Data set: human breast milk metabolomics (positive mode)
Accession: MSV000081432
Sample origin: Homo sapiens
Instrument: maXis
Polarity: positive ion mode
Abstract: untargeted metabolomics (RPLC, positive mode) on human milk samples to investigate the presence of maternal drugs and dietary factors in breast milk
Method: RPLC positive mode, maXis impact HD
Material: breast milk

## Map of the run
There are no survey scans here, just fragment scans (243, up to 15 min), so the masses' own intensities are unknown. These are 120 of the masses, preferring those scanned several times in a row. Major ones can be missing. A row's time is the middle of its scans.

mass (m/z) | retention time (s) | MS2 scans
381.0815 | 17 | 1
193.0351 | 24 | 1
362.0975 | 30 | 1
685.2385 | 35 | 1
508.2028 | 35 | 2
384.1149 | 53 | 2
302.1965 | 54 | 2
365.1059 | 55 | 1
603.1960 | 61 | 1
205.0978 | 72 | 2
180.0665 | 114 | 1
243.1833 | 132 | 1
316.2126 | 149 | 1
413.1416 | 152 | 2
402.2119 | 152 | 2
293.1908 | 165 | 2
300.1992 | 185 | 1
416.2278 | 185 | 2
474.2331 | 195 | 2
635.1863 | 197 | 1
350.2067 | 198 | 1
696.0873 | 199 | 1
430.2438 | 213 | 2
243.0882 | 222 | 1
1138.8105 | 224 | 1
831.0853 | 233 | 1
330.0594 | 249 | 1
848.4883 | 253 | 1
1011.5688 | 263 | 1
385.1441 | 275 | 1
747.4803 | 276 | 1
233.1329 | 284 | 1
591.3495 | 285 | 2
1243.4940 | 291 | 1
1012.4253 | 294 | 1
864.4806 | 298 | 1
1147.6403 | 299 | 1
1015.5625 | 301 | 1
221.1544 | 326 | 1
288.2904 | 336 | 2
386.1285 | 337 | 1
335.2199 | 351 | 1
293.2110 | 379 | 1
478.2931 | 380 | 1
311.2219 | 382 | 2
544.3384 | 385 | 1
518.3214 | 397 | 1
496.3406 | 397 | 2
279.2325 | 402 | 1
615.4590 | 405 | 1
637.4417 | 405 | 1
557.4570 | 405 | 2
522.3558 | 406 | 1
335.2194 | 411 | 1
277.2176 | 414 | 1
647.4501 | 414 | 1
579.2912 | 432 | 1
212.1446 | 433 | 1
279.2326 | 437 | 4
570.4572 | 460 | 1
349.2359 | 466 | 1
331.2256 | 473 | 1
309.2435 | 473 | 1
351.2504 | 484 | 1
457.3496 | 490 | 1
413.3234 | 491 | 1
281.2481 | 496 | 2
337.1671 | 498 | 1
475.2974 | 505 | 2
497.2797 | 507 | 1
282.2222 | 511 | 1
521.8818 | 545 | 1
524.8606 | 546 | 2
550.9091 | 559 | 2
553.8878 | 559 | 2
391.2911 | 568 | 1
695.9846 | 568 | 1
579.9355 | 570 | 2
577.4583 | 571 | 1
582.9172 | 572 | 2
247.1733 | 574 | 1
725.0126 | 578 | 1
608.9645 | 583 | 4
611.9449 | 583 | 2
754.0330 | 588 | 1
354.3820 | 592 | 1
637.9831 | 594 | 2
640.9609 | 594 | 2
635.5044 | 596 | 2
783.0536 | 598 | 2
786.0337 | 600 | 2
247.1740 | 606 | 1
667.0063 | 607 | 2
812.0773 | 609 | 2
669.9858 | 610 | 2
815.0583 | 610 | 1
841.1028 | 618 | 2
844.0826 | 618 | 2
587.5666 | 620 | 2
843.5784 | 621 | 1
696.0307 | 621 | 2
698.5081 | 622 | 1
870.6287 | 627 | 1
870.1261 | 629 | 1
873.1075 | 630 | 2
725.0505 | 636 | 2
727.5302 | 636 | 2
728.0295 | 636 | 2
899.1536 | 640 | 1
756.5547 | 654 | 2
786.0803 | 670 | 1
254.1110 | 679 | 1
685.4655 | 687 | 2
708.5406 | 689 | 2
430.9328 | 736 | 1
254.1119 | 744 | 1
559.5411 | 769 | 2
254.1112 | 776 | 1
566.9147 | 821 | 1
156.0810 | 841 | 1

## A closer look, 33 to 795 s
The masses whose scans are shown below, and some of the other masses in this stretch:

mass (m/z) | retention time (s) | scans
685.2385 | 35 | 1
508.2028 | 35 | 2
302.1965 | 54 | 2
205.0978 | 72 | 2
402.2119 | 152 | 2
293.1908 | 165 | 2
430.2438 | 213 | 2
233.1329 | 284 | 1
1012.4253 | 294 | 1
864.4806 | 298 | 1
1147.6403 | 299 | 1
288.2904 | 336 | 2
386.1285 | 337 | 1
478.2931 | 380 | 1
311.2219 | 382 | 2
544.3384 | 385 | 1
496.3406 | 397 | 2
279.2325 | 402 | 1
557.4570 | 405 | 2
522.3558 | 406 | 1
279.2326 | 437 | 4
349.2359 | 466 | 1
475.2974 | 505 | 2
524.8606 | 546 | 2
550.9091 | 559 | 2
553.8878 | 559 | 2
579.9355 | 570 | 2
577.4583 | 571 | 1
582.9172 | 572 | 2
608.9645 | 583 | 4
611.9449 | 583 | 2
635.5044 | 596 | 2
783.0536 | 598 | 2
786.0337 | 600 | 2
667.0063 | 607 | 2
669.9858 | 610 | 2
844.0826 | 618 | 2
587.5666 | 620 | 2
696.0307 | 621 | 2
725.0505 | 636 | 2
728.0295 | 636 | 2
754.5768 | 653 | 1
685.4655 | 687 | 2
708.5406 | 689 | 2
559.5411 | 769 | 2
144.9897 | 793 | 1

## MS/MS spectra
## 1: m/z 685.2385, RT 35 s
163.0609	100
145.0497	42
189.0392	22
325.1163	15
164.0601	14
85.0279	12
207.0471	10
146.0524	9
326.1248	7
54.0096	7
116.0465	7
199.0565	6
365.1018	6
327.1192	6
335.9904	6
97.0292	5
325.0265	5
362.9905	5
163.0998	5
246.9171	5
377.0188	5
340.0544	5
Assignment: Ion formula probably C24H45O22+.
Peaks: 85.0279 C4H5O2+; 97.0292 C5H5O2+; 145.0497 C6H9O4+; 163.0609 C6H11O5+; 189.0392 C7H9O6+; 325.1163 C12H21O10+; 365.1018 C21H17O6+

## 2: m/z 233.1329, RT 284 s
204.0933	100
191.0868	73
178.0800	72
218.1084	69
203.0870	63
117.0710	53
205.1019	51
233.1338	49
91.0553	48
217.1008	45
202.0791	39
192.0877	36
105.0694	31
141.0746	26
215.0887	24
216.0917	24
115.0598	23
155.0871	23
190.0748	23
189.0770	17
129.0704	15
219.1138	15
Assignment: The ion is C18H17+. Class: Dibenzocycloheptenes.
Peaks: 91.0553 C7H7+; 105.0694 C8H9+; 117.0710 C9H9+; 129.0704 C10H9+; 155.0871 C12H11+; 191.0868 C15H11+; 203.0870 C16H11+; 205.1019 C16H13+; 217.1008 C17H13+; 233.1338 C18H17+ precursor

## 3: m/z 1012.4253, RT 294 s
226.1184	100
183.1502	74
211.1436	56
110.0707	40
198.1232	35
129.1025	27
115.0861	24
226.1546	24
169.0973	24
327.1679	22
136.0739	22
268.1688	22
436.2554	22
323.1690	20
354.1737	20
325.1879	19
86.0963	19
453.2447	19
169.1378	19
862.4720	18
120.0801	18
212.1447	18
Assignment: Fragments with one fitting formula: 115.0861 C5H11N2O+, 86.0963 C5H12N+. No formula scored well. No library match.

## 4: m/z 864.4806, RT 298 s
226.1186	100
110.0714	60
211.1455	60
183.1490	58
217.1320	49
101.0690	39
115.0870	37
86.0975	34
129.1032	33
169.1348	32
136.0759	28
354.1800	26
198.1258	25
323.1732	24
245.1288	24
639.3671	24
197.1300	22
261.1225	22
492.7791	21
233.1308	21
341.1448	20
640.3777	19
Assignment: Fragments with one fitting formula: 115.0870 C5H11N2O+, 86.0975 C5H12N+. No formula scored well. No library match.

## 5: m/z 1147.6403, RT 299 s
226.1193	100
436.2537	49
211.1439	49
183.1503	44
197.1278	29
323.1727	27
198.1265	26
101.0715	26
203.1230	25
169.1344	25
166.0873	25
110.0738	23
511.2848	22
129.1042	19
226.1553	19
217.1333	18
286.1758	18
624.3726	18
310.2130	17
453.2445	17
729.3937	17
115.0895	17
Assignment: Fragments with one fitting formula: 101.0715 C4H9N2O+. No formula scored well. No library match.

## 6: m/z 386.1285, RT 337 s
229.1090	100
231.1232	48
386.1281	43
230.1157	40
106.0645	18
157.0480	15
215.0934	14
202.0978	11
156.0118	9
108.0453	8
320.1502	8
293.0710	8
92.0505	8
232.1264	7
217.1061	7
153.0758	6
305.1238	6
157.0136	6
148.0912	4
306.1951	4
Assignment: C18H20N5O3S+; most likely C18H19N5O3S as [M+H]+. No structure assigned.
Peaks: 92.0505 C6H6N+; 106.0645 C7H8N+; 108.0453 C6H6NO+; 153.0758 C6H9N4O+; 156.0118 C6H6NO2S+; 202.0978 C11H12N3O+; 215.0934 C11H11N4O+; 217.1061 C14H17S+; 229.1090 C12H13N4O+; 231.1232 C12H15N4O+; 293.0710 C12H13N4O3S+; 320.1502 C18H18N5O+; 386.1281 C18H20N5O3S+ precursor
Structure candidates for C18H19N5O3S [M+H]+, most likely first: Nc1ccc(S(=O)(=O)Nc2nc3ccccc3nc2N2CCOCC2)cc1 (0.11); not listed (0.89)

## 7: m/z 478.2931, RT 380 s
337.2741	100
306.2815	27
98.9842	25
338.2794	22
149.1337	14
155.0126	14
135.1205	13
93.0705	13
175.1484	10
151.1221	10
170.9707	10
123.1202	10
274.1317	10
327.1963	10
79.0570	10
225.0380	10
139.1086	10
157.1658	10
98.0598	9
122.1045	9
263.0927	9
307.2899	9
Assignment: Level 3: LPE 18:2 | C23H44NO7P | [M+H]+.
Peaks: 93.0705 C7H9+; 98.0598 C5H8NO+; 98.9842 H4O4P+; 149.1337 C11H17+; 170.9707 C2H4O7P+; 175.1484 C13H19+; 306.2815 C20H36NO+; 337.2741 C21H37O3+

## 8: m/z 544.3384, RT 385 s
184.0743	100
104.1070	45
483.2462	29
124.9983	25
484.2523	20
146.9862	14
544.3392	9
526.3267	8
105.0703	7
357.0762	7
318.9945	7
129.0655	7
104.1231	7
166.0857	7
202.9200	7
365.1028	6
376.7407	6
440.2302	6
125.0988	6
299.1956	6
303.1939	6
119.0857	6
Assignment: A weak lead: LPC 20:4, C28H50NO7P, [M+H]+.
Peaks: 104.1070 C5H14NO+; 105.0703 C8H9+; 119.0857 C9H11+; 166.0857 C9H12NO2+; 303.1939 C19H27O3+; 526.3267 C28H49NO6P+; 544.3392 C28H51NO7P+ precursor

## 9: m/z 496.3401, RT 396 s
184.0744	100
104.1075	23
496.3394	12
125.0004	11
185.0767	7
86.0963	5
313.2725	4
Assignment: Fragments are those of a lysophosphatidylcholine. Mass fits LPC 16:0, C24H50NO7P, as [M+H]+.
Peaks: 86.0963 C5H12N+; 104.1075 C5H14NO+; 125.0004 C2H6O4P+; 313.2725 C19H37O3+; 496.3394 C24H51NO7P+ precursor

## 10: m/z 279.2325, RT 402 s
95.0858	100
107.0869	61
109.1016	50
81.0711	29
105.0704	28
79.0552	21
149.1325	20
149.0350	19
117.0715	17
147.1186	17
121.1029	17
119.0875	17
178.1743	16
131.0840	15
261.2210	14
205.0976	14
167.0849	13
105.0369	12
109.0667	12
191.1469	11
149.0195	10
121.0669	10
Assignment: The ion is C18H31O2+.
Peaks: 79.0552 C6H7+; 81.0711 C6H9+; 95.0858 C7H11+; 105.0704 C8H9+; 107.0869 C8H11+; 109.0667 C7H9O+; 109.1016 C8H13+; 117.0715 C9H9+; 121.1029 C9H13+; 147.1186 C11H15+; 149.1325 C11H17+; 261.2210 C18H29O+

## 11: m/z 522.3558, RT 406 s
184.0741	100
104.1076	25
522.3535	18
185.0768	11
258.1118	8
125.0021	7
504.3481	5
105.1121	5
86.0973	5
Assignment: LPC 18:1, C26H52NO7P, [M+H]+; lysophosphatidylcholine by its class-specific fragments.
Peaks: 86.0973 C5H12N+; 104.1076 C5H14NO+; 184.0741 C5H15NO4P+; 504.3481 C26H51NO6P+; 522.3535 C26H53NO7P+ precursor

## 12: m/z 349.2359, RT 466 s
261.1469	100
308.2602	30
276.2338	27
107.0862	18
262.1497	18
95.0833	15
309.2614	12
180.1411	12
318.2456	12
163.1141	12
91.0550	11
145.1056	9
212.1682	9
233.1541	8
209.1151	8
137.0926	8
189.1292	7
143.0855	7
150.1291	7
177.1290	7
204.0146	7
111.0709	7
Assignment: Fragments with one fitting formula: 150.1291 C10H16N+, 107.0862 C8H11+, 91.0550 C7H7+. No formula scored well. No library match.

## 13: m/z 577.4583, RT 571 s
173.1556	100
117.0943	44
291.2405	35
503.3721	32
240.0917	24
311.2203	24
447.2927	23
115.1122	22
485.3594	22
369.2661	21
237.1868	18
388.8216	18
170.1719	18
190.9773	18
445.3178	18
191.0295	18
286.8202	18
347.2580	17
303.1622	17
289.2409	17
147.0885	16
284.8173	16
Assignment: Fragments with one fitting formula: 173.1556 C10H21O2+. No formula scored well. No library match.

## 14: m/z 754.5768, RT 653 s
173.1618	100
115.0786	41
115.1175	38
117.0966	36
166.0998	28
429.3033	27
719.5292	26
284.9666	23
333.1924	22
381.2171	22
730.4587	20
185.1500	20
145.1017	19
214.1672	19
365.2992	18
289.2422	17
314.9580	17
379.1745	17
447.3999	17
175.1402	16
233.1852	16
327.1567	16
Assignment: Ion formula probably C43H81NO7P+. Some main peaks are unassigned, so the spectrum may be mixed.

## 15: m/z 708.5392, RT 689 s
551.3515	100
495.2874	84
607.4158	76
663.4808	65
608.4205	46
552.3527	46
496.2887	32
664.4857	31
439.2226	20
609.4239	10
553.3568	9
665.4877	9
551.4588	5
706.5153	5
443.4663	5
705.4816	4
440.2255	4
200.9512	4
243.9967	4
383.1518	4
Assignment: Mass differences fit C2H7N to 663.4808. Tentative formulas, best first: C41H74NO8+ 0.26; C48H70NO3+ 0.13. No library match.

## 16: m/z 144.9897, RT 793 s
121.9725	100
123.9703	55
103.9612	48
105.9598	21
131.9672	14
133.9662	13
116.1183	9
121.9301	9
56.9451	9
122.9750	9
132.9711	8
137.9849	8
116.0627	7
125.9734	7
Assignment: Likely inorganic or metal-containing ion.

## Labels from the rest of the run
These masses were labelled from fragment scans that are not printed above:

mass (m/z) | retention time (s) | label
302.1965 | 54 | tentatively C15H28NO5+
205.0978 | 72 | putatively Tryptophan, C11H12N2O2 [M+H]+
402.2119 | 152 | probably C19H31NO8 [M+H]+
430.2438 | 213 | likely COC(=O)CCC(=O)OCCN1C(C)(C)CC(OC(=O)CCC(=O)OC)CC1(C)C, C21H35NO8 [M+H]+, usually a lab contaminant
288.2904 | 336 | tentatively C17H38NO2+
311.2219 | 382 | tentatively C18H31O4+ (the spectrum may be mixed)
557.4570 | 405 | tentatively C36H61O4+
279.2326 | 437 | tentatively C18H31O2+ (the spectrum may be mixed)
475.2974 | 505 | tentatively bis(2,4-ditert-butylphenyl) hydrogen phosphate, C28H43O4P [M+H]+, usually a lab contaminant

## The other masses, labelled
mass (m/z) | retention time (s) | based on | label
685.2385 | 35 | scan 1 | tentatively C24H45O22+
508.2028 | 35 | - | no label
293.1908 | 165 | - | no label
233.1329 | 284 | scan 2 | C18H17+
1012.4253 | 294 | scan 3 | no label
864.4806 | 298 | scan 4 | no label
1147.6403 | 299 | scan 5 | no label
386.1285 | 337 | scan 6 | probably C18H19N5O3S [M+H]+
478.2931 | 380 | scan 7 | LPE 18:2, C23H44NO7P [M+H]+
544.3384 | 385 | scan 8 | tentatively LPC 20:4, C28H50NO7P [M+H]+
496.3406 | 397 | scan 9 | LPC 16:0, C24H50NO7P [M+H]+
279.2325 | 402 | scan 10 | C18H31O2+
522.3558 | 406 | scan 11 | LPC 18:1, C26H52NO7P [M+H]+
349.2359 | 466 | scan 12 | no label
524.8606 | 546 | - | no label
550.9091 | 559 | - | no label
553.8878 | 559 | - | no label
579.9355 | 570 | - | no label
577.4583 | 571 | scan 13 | no label
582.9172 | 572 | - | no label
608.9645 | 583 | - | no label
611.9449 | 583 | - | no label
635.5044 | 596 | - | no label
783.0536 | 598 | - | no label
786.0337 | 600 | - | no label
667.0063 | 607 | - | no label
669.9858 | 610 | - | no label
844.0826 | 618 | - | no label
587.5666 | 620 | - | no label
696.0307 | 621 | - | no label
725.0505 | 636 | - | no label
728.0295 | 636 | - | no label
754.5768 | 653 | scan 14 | tentatively C43H81NO7P+ (the spectrum may be mixed)
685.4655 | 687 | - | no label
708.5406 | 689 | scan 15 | no label
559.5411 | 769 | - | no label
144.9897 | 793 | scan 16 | probably an inorganic or metal-containing ion